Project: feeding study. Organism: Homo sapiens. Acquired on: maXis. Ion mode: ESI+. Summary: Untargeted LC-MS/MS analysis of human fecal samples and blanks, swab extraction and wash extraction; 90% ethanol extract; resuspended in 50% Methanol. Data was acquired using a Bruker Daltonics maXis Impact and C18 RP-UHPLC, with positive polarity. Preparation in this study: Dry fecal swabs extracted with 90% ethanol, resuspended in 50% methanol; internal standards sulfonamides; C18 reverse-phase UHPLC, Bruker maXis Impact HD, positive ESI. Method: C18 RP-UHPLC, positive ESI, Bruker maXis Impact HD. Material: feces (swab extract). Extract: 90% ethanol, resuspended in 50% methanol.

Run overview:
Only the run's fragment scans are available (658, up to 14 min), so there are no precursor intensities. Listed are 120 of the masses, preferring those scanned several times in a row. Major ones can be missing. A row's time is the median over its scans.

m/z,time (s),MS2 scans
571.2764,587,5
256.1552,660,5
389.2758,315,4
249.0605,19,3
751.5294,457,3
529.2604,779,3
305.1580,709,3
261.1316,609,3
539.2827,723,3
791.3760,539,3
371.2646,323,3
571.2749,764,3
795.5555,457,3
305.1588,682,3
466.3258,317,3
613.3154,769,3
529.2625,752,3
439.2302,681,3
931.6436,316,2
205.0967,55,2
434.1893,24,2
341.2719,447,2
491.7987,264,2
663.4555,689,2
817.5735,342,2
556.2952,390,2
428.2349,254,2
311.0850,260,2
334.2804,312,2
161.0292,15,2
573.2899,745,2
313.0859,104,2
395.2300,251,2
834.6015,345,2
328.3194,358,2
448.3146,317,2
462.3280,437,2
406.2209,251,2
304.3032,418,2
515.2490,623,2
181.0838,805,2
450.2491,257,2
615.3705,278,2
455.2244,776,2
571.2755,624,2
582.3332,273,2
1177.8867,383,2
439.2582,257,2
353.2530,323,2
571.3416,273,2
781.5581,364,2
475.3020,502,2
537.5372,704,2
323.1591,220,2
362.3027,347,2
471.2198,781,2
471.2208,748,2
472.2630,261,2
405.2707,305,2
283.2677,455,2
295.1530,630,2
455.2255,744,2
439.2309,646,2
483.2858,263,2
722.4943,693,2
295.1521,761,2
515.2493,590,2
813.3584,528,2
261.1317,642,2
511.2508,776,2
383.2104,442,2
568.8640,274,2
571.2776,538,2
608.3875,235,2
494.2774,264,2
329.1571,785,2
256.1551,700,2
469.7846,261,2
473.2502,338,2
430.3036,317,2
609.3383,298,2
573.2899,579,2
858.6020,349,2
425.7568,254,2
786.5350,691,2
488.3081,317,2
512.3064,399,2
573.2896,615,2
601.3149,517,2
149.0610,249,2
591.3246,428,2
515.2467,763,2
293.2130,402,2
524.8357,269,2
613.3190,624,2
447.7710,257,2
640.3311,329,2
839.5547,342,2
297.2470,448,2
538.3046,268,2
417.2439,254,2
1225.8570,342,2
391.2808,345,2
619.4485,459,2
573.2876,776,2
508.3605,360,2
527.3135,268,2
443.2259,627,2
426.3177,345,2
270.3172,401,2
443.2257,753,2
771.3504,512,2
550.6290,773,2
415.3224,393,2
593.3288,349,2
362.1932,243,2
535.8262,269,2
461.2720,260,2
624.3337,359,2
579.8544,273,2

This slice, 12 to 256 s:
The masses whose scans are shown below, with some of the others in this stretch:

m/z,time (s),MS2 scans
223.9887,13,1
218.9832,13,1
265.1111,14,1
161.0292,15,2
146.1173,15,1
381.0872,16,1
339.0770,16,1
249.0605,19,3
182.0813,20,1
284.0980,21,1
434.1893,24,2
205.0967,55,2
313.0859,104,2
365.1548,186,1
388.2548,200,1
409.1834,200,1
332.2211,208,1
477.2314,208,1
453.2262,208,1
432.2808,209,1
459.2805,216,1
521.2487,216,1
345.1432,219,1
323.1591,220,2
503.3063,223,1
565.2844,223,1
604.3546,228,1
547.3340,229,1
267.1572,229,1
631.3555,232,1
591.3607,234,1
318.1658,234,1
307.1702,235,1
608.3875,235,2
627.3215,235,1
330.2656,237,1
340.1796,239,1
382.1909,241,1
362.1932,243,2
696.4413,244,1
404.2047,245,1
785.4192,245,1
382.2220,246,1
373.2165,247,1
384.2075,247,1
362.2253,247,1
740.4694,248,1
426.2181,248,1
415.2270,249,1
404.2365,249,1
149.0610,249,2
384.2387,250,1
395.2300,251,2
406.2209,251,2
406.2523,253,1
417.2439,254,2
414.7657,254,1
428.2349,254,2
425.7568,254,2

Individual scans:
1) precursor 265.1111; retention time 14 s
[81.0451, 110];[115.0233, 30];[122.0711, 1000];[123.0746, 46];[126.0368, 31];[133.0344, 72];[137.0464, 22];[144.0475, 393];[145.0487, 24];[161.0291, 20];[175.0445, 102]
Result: Best ion formula, uncertain: C12H17N4OS+.
Fragment ions:
- 81.0451 = C4H5N2+
- 122.0711 = C6H8N3+
- 144.0475 = C6H10NOS+

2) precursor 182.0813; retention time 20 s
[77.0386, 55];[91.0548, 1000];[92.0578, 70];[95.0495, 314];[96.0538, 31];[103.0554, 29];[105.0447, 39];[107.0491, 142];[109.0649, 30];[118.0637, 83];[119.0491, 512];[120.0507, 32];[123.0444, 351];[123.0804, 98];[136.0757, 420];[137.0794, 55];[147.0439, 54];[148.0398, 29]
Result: [M+H]+ of C9H11NO3, probably Tyrosine, NC(Cc1ccc(O)cc1)C(=O)O.
Structure candidates for C9H11NO3 [M+H]+, most likely first:
- Tyrosine, NC(Cc1ccc(O)cc1)C(=O)O: 0.89
- not listed: 0.11
Fragment ions:
- 77.0386 = C6H5+ phenyl
- 91.0548 = C7H7+ benzyl/tropylium
- 95.0495 = C6H7O+ (*c1ccc(O)cc1)
- 107.0491 = C7H7O+ hydroxybenzyl
- 118.0637 = C8H8N+ (CH2O2 + H2O lost)
- 119.0491 = C8H7O+ (CH5NO2 lost)
- 136.0757 = C8H10NO+ tyrosine immonium
- 147.0439 = C9H7O2+ (H2O + NH3 lost)

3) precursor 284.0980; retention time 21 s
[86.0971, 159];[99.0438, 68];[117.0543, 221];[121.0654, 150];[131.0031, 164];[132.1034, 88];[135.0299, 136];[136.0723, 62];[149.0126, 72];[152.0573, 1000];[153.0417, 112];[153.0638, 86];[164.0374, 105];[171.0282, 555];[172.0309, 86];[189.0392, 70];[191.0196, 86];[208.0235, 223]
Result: Likely formula C10H13N5O5 ([M+H]+, ion C10H14N5O5+).
Fragment ions:
- 99.0438 = C5H7O2+
- 117.0543 = C5H9O3+
- 136.0723 = C3H10N3O3+
- 152.0573 = C5H6N5O+
- 189.0392 = C8H5N4O2+

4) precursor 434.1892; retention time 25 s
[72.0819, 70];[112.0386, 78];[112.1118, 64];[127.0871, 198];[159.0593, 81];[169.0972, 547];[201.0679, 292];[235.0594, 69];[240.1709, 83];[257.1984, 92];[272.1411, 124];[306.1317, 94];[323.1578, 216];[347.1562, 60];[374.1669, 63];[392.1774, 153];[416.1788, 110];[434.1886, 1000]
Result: Likely formula C17H31N5O4S2 ([M+H]+, ion C17H32N5O4S2+). This scan alone may not settle the call.
Fragment ions:
- 72.0819 = C4H10N+
- 112.0386 = C5H6NO2+
- 112.1118 = C7H14N+
- 127.0871 = C6H11N2O+
- 159.0593 = C6H11N2OS+
- 169.0972 = C8H13N2O2+
- 240.1709 = C12H22N3O2+
- 257.1984 = C12H25N4O2+
- 306.1317 = C12H24N3O2S2+
- 323.1578 = C12H27N4O2S2+
- 374.1669 = C15H28N5O2S2+ (C2H4O2 lost)
- 392.1774 = C15H30N5O3S2+ (C2H2O lost)
- 416.1788 = C17H30N5O3S2+ (H2O lost)
- 434.1886 = precursor

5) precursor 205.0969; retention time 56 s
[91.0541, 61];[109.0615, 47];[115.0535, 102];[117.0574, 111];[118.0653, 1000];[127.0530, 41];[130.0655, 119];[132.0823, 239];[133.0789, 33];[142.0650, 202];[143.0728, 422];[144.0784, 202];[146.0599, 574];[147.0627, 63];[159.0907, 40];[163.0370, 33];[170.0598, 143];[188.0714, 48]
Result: [M+H]+ of C11H12N2O2, probably Tryptophan, NC(Cc1c[nH]c2ccccc12)C(=O)O. Class: Indoles and derivatives.
Structure candidates for C11H12N2O2 [M+H]+, most likely first:
- Tryptophan, NC(Cc1c[nH]c2ccccc12)C(=O)O: 0.71
- not listed: 0.29
Fragment ions:
- 91.0541 = C7H7+
- 115.0535 = C9H7+ (C2H6N2O2 lost)
- 118.0653 = C8H8N+ (*c1c[nH]c2ccccc12)
- 127.0530 = C10H7+ (CH6N2O2 lost)
- 130.0655 = C9H8N+ indolylmethyl (quinolinium)
- 132.0823 = C9H10N+ (*Cc1c[nH]c2ccccc12)
- 142.0650 = C10H8N+ (CH5NO2 lost)
- 146.0599 = C9H8NO+ (C2H5NO lost)
- 159.0907 = C10H11N2+ tryptophan immonium
- 170.0598 = C11H8NO+ (H2O + NH3 lost)
- 188.0714 = C11H10NO2+ (NH3 lost)

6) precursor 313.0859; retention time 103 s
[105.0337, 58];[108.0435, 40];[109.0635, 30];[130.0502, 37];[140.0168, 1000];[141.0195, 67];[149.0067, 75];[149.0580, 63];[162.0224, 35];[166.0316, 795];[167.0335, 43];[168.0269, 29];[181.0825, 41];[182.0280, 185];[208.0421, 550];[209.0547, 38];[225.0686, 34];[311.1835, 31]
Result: [M+H]+ of C13H16N2O5S, probably Acetaminophen mercapturate, CC(=O)Nc1ccc(O)c(SCC(NC(C)=O)C(=O)O)c1.
Structure candidates for C13H16N2O5S [M+H]+, most likely first:
- Acetaminophen mercapturate, CC(=O)Nc1ccc(O)c(SCC(NC(C)=O)C(=O)O)c1: 0.78
- not listed: 0.22
Fragment ions:
- 105.0337 = C7H5O+
- 140.0168 = C6H6NOS+
- 149.0067 = C8H5OS+
- 149.0580 = C9H9O2+
- 166.0316 = C8H8NOS+
- 181.0825 = C5H13N2O5+
- 182.0280 = C8H8NO2S+ (*Sc1cc(NC(C)=O)ccc1O)
- 208.0421 = C10H10NO2S+

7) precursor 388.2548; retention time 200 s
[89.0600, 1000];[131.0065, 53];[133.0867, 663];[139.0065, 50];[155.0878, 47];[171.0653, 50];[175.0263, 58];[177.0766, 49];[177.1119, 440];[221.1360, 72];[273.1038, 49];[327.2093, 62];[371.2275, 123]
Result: [M+NH4]+ of C16H34O9, probably Octaethylene glycol, OCCOCCOCCOCCOCCOCCOCCOCCO.
Structure candidates for C16H34O9 [M+NH4]+, most likely first:
- Octaethylene glycol, OCCOCCOCCOCCOCCOCCOCCOCCO: 0.88
- not listed: 0.12
Fragment ions:
- 89.0600 = C4H9O2+ (*CCOCCO)
- 133.0867 = C6H13O3+ (*CCOCCOCCO)
- 171.0653 = C8H11O4+
- 177.0766 = C7H13O5+
- 177.1119 = C8H17O4+ (*CCOCCOCCOCCO)
- 371.2275 = C16H35O9+ (NH3 lost)

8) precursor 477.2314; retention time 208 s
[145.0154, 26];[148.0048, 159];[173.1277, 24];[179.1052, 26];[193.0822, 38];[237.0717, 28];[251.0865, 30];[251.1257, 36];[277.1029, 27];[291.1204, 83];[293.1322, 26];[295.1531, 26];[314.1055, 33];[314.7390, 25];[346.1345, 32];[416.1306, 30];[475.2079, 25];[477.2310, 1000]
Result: Best ion formula, uncertain: C20H38NaO11+. Another ion of the same compound would help confirm this.

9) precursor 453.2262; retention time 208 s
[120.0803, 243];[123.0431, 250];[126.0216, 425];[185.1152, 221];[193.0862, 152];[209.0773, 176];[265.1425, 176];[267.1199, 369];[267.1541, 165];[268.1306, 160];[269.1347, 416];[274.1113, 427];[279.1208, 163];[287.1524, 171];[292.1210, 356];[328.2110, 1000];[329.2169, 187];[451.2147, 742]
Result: Likely formula C19H36N2O8S ([M+H]+, ion C19H37N2O8S+). This scan alone may not settle the call.
Structure candidates for C19H36N2O8S [M+H]+, most likely first:
- C[N+](C)(C)CC(CC(=O)[O-])OC(=O)CCCCCCCCC(=O)NCCS(=O)(=O)O (in silico): 0.15
- not listed: 0.85
Fragment ions:
- 120.0803 = C8H10N+
- 126.0216 = C2H8NO3S+
- 185.1152 = C10H17O3+
- 193.0862 = C11H13O3+
- 267.1199 = C9H19N2O7+
- 267.1541 = C10H23N2O6+
- 274.1113 = C12H20NO4S+
- 279.1208 = C10H19N2O7+
- 292.1210 = C12H22NO5S+
- 328.2110 = C17H30NO5+

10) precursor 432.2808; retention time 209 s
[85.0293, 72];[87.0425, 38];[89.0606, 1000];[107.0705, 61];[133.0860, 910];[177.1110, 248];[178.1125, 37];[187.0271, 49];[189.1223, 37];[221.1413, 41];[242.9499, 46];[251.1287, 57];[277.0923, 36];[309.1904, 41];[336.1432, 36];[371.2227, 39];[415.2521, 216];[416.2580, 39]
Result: [M+NH4]+ of C18H38O10, probably Nonaethylene glycol, OCCOCCOCCOCCOCCOCCOCCOCCOCCO.
Structure candidates for C18H38O10 [M+NH4]+, most likely first:
- Nonaethylene glycol, OCCOCCOCCOCCOCCOCCOCCOCCOCCO: 0.86
- not listed: 0.14
Fragment ions:
- 85.0293 = C4H5O2+
- 89.0606 = C4H9O2+ (*CCOCCO)
- 107.0705 = C4H11O3+ (*OCCOCCO)
- 133.0860 = C6H13O3+ (*CCOCCOCCO)
- 177.1110 = C8H17O4+ (*CCOCCOCCOCCO)
- 415.2521 = C18H39O10+ (NH3 lost)

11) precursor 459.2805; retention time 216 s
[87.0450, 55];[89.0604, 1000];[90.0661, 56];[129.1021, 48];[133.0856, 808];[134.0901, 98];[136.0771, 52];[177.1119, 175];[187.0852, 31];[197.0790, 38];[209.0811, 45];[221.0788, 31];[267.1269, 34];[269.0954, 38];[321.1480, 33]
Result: [M+H]+ of C20H42O11, probably decaethylene glycol, OCCOCCOCCOCCOCCOCCOCCOCCOCCOCCO.
Structure candidates for C20H42O11 [M+H]+, most likely first:
- decaethylene glycol, OCCOCCOCCOCCOCCOCCOCCOCCOCCOCCO: 0.89
- not listed: 0.11
Fragment ions:
- 87.0450 = C4H7O2+
- 89.0604 = C4H9O2+ (*CCOCCO)
- 133.0856 = C6H13O3+ (*CCOCCOCCO)
- 177.1119 = C8H17O4+ (*CCOCCOCCOCCO)

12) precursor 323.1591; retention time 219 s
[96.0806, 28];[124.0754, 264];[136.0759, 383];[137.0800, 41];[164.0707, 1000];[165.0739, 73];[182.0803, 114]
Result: Best ion formula, uncertain: C16H23N2O5+.
Fragment ions:
- 124.0754 = C7H10NO+
- 136.0759 = C8H10NO+
- 164.0707 = C9H10NO2+
- 182.0803 = C9H12NO3+

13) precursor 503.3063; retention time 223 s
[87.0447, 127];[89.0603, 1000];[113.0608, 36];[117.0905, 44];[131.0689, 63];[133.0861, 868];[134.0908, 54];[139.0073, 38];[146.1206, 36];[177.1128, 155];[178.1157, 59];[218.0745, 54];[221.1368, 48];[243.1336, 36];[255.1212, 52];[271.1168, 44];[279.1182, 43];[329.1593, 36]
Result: [M+H]+ of C22H46O12, probably undecaethylene glycol, OCCOCCOCCOCCOCCOCCOCCOCCOCCOCCOCCO.
Structure candidates for C22H46O12 [M+H]+, most likely first:
- undecaethylene glycol, OCCOCCOCCOCCOCCOCCOCCOCCOCCOCCOCCO: 0.83
- not listed: 0.17
Fragment ions:
- 87.0447 = C4H7O2+
- 89.0603 = C4H9O2+ (*CCOCCO)
- 117.0905 = C6H13O2+
- 131.0689 = C6H11O3+
- 133.0861 = C6H13O3+ (*CCOCCOCCO)
- 177.1128 = C8H17O4+ (*CCOCCOCCOCCO)
- 221.1368 = C10H21O5+ (*CCOCCOCCOCCOCCO)
- 255.1212 = C13H19O5+
- 271.1168 = C13H19O6+

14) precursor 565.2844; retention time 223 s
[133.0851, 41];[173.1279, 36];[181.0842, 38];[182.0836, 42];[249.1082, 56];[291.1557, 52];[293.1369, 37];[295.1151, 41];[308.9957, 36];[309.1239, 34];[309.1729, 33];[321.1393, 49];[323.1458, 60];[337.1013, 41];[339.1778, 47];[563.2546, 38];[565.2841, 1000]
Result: Best ion formula, uncertain: C24H46NaO13+. Another ion of the same compound would help confirm this.
Fragment ions:
- 133.0851 = C6H13O3+
- 339.1778 = C16H28NaO6+
- 565.2841 = precursor

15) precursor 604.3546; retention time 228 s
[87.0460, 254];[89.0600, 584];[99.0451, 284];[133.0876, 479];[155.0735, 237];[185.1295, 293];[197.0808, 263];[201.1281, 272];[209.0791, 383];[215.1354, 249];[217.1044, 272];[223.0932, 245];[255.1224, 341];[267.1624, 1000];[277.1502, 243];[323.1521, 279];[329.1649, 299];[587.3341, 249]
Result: Ion formula C26H54NO14+; adduct and structure open. This scan alone may not settle the call.
Fragment ions:
- 89.0600 = C4H9O2+
- 99.0451 = C5H7O2+
- 201.1281 = C14H17O+
- 217.1044 = C10H17O5+
- 255.1224 = C13H19O5+

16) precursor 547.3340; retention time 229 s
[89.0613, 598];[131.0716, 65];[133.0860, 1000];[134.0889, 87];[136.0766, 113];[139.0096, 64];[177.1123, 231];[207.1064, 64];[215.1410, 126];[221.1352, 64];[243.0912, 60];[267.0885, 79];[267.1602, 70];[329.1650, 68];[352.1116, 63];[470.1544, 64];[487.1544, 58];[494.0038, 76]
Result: [M+H]+ of C24H50O13; best candidate, uncertain: dodecaethylene glycol, OCCOCCOCCOCCOCCOCCOCCOCCOCCOCCOCCOCCO.
Structure candidates for C24H50O13 [M+H]+, most likely first:
- dodecaethylene glycol, OCCOCCOCCOCCOCCOCCOCCOCCOCCOCCOCCOCCO: 0.70
- OCCOCCOCCOCCOCCOCCCCOCCOCCOCCOCCOCCOO: 0.04
- not listed: 0.26
Fragment ions:
- 89.0613 = C4H9O2+
- 131.0716 = C6H11O3+
- 133.0860 = C6H13O3+
- 177.1123 = C8H17O4+
- 215.1410 = C15H19O+
- 267.0885 = C13H15O6+
- 267.1602 = C15H23O4+

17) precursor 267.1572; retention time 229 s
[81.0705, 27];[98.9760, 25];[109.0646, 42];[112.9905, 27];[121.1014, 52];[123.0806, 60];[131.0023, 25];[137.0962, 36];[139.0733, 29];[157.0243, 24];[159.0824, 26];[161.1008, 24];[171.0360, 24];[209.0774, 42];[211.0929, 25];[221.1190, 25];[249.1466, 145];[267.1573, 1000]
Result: Best ion formula, uncertain: C15H23O4+. This scan alone may not settle the call.
Fragment ions:
- 81.0705 = C6H9+
- 109.0646 = C7H9O+
- 121.1014 = C9H13+
- 137.0962 = C9H13O+
- 139.0733 = C8H11O2+
- 221.1190 = C13H17O3+ (C2H6O lost)
- 249.1466 = C15H21O3+ (H2O lost)
- 267.1573 = precursor

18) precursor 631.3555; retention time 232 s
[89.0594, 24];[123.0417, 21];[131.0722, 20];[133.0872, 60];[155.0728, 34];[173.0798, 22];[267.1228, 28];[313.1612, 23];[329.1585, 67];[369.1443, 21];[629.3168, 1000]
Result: Best ion formula, uncertain: C28H55O15+. This scan alone may not settle the call. Much of the strong signal is not assigned to this ion.

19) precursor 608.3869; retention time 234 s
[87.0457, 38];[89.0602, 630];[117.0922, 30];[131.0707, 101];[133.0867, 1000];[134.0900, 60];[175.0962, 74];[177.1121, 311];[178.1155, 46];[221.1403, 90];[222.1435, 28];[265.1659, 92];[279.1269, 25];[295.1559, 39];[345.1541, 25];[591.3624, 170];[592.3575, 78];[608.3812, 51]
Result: [M+NH4]+ of C26H54O14, probably HO-PEG13-OH, OCCOCCOCCOCCOCCOCCOCCOCCOCCOCCOCCOCCOCCO.
Structure candidates for C26H54O14 [M+NH4]+, most likely first:
- HO-PEG13-OH, OCCOCCOCCOCCOCCOCCOCCOCCOCCOCCOCCOCCOCCO: 0.83
- not listed: 0.17
Fragment ions:
- 89.0602 = C4H9O2+ (*CCOCCO)
- 131.0707 = C6H11O3+
- 133.0867 = C6H13O3+ (*CCOCCOCCO)
- 175.0962 = C8H15O4+
- 177.1121 = C8H17O4+ (*CCOCCOCCOCCO)
- 265.1659 = C12H25O6+ (*CCOCCOCCOCCOCCOCCO)
- 591.3624 = C26H55O14+ (NH3 lost)
- 592.3575 = C25H54NO14+ (CH4 lost)
- 608.3812 = precursor

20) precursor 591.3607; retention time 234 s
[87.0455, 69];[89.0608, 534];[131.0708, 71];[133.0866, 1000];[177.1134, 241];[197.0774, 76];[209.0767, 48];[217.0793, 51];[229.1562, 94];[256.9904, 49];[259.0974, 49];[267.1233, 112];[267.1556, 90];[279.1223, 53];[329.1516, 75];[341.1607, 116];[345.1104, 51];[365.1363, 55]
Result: Appears at about the same time as scan 19, and the two masses fit one molecule, C26H54O14, as [M+NH4]+ there and [M+H]+ here. [M+H]+ of C26H54O14, probably HO-PEG13-OH, OCCOCCOCCOCCOCCOCCOCCOCCOCCOCCOCCOCCOCCO.
Structure candidates for C26H54O14 [M+H]+, most likely first:
- HO-PEG13-OH, OCCOCCOCCOCCOCCOCCOCCOCCOCCOCCOCCOCCOCCO: 0.80
- not listed: 0.20
Fragment ions:
- 87.0455 = C4H7O2+
- 89.0608 = C4H9O2+ (*CCOCCO)
- 131.0708 = C6H11O3+
- 133.0866 = C6H13O3+ (*CCOCCOCCO)
- 177.1134 = C8H17O4+ (*CCOCCOCCOCCO)
- 229.1562 = C16H21O+
- 259.0974 = C15H15O4+
- 267.1233 = C14H19O5+
- 267.1556 = C15H23O4+
- 279.1223 = C15H19O5+

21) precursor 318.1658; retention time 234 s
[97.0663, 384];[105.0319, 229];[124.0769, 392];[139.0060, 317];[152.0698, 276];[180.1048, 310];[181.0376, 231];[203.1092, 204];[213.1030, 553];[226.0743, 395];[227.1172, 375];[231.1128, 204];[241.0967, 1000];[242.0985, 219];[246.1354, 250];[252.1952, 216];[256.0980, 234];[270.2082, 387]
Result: Best ion formula, uncertain: C16H25NNaO4+. Another ion of the same compound would help confirm this. Much of the strong signal is not assigned to this ion.

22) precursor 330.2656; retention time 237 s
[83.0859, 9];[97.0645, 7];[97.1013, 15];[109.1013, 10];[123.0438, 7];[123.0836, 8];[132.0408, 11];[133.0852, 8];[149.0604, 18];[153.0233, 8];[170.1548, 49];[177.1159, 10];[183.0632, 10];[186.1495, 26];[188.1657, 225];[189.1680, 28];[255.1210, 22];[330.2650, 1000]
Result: Best ion formula, uncertain: C18H36NO4+.
Fragment ions:
- 97.1013 = C7H13+
- 109.1013 = C8H13+
- 149.0604 = C9H9O2+
- 170.1548 = C10H20NO+
- 186.1495 = C10H20NO2+
- 188.1657 = C10H22NO2+
- 330.2650 = precursor

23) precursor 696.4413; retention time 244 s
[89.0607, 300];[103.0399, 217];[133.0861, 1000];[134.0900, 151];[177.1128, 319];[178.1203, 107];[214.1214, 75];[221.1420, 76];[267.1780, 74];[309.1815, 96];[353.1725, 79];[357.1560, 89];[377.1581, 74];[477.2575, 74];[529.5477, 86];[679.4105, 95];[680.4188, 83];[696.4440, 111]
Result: [M+NH4]+ of C30H62O16, probably HO-PEG15-OH, OCCOCCOCCOCCOCCOCCOCCOCCOCCOCCOCCOCCOCCOCCOCCO. Class: Organooxygen compounds.
Structure candidates for C30H62O16 [M+NH4]+, most likely first:
- HO-PEG15-OH, OCCOCCOCCOCCOCCOCCOCCOCCOCCOCCOCCOCCOCCOCCOCCO: 0.74
- not listed: 0.26
Fragment ions:
- 89.0607 = C4H9O2+ (*CCOCCO)
- 103.0399 = C4H7O3+
- 133.0861 = C6H13O3+ (*CCOCCOCCO)
- 177.1128 = C8H17O4+ (*CCOCCOCCOCCO)
- 214.1214 = C14H16NO+
- 267.1780 = C12H27O6+ (*CCOCCOCCOCCOCCOCCO)
- 309.1815 = C21H25O2+
- 353.1725 = C22H25O4+
- 357.1560 = C17H25O8+
- 377.1581 = C20H25O7+
- 477.2575 = C19H41O13+
- 679.4105 = C30H63O16+ (NH3 lost)
- 696.4440 = precursor

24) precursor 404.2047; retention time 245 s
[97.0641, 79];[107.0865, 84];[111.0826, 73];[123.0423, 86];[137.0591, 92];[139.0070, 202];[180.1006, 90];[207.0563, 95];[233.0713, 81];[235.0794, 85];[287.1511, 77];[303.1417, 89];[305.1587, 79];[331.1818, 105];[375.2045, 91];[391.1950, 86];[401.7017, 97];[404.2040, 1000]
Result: Best ion formula, uncertain: C20H31NNaO6+. Another ion of the same compound would help confirm this.
Fragment ions:
- 107.0865 = C8H11+
- 404.2040 = precursor

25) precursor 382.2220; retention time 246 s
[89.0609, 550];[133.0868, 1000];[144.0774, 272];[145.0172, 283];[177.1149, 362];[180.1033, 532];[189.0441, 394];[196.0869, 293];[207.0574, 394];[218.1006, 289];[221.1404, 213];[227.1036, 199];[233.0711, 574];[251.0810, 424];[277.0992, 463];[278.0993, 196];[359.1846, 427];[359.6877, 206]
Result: Best ion formula, uncertain: C20H32NO6+. This scan alone may not settle the call.
Structure candidates for C20H33NO7 [M+H-H2O]+, most likely first:
- candoxatrilat, COCCOCC(CC1(C(=O)NC2CCC(C(=O)O)CC2)CCCC1)C(=O)O: 0.11
- not listed: 0.89
Fragment ions:
- 89.0609 = C4H9O2+
- 133.0868 = C6H13O3+
- 180.1033 = C10H14NO2+
- 218.1006 = C9H16NO5+

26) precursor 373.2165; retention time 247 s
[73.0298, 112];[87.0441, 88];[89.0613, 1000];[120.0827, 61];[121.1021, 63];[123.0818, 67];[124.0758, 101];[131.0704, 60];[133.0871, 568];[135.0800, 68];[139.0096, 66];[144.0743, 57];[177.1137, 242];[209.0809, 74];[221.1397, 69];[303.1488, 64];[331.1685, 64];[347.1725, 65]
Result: Probably not a sample metabolite as such: magnesium adduct ion, MgC17H35NO4S+.

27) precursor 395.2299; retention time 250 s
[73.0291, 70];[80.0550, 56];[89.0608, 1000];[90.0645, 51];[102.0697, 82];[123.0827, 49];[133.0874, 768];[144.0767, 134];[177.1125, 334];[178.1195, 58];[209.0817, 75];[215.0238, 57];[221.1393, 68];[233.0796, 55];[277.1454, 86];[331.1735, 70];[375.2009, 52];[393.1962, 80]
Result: Probably not a sample metabolite as such: magnesium adduct ion, MgC18H33N3O5+.

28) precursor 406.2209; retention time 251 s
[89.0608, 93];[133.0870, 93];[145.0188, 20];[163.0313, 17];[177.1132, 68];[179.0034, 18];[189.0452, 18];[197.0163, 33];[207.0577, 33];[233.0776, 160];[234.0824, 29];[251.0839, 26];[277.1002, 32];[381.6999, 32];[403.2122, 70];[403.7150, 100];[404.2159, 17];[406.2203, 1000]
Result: Best ion formula, uncertain: C22H32NO6+. Another ion of the same compound would help confirm this.

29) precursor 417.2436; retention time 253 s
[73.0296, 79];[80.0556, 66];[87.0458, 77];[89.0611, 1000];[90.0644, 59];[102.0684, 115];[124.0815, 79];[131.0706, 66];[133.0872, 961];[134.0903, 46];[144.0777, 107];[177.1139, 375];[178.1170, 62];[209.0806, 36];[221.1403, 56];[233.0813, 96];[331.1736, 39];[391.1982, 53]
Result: Probably not a sample metabolite as such: magnesium adduct ion, MgC13H37N4O9+.

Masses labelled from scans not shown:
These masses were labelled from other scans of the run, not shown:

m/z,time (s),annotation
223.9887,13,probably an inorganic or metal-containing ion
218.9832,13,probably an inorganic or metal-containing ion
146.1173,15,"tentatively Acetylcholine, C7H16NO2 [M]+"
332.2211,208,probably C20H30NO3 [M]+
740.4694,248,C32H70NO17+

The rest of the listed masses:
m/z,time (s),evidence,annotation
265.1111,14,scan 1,tentatively C12H17N4OS+
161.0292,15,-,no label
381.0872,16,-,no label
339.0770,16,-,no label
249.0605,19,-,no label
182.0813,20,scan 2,"likely Tyrosine, C9H11NO3 [M+H]+"
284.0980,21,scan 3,probably C10H13N5O5 [M+H]+
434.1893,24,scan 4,probably C17H31N5O4S2 [M+H]+
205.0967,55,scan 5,"likely Tryptophan, C11H12N2O2 [M+H]+"
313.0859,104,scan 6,"likely Acetaminophen mercapturate, C13H16N2O5S [M+H]+"
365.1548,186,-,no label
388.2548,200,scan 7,"likely Octaethylene glycol, C16H34O9 [M+NH4]+, usually a lab contaminant"
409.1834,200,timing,"probably [M+K]+ of the molecule that gives 388.2548 (likely Octaethylene glycol), usually a lab contaminant"
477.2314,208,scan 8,tentatively C20H38NaO11+
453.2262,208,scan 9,probably C19H36N2O8S [M+H]+
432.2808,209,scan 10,"likely Nonaethylene glycol, C18H38O10 [M+NH4]+, usually a lab contaminant"
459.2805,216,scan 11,"likely decaethylene glycol, C20H42O11 [M+H]+, usually a lab contaminant"
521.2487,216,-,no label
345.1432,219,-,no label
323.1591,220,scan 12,tentatively C16H23N2O5+
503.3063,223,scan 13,"likely undecaethylene glycol, C22H46O12 [M+H]+, usually a lab contaminant"
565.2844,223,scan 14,tentatively C24H46NaO13+
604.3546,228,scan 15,probably C26H54NO14+
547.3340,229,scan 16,"tentatively dodecaethylene glycol, C24H50O13 [M+H]+, usually a lab contaminant"
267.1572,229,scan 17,tentatively C15H23O4+
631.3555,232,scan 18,tentatively C28H55O15+ (the spectrum may be mixed)
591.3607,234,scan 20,"likely HO-PEG13-OH, C26H54O14 [M+H]+, usually a lab contaminant"
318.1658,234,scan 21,"tentatively C16H25NNaO4+ (the spectrum may be mixed), in a PEG-type series, so probably a contaminant"
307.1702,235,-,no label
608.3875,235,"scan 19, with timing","probably [M+NH4]+ of the molecule that gives 591.3607 (likely HO-PEG13-OH), usually a lab contaminant"
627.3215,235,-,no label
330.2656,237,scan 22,tentatively C18H36NO4+
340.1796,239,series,"probably a PEG-type polymer or detergent, one of a series with steps of C2H4O"
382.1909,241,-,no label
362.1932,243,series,"probably a PEG-type polymer or detergent, one of a series with steps of C2H4O"
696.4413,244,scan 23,"likely HO-PEG15-OH, C30H62O16 [M+NH4]+, usually a lab contaminant"
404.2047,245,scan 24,tentatively C20H31NNaO6+
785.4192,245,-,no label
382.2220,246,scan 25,tentatively C20H32NO6+
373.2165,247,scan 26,"probably a magnesium adduct ion, in a PEG-type series, so probably a contaminant"
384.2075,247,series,"probably a PEG-type polymer or detergent, one of a series with steps of C2H4O"
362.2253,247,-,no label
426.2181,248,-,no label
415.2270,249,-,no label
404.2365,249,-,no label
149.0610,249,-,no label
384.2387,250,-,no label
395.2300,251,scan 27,"probably a magnesium adduct ion, in a PEG-type series, so probably a contaminant"
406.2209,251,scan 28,"tentatively C22H32NO6+, in a PEG-type series, so probably a contaminant"
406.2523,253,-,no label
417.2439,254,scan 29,"probably a magnesium adduct ion, in a PEG-type series, so probably a contaminant"
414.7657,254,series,"probably a PEG-type polymer or detergent, one of a series with steps of C2H4O"
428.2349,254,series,"probably a PEG-type polymer or detergent, one of a series with steps of C2H4O"
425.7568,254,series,"probably a PEG-type polymer or detergent, one of a series with steps of C2H4O"

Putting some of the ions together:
- At 200 s, 2 masses probably come from one molecule, likely Octaethylene glycol (C16H34O9), usually a lab contaminant: 388.2548 [M+NH4]+ and 409.1834 [M+K]+.
- At 234 s, 2 masses probably come from one molecule, likely HO-PEG13-OH (C26H54O14), usually a lab contaminant: 591.3607 [M+H]+ and 608.3875 [M+NH4]+.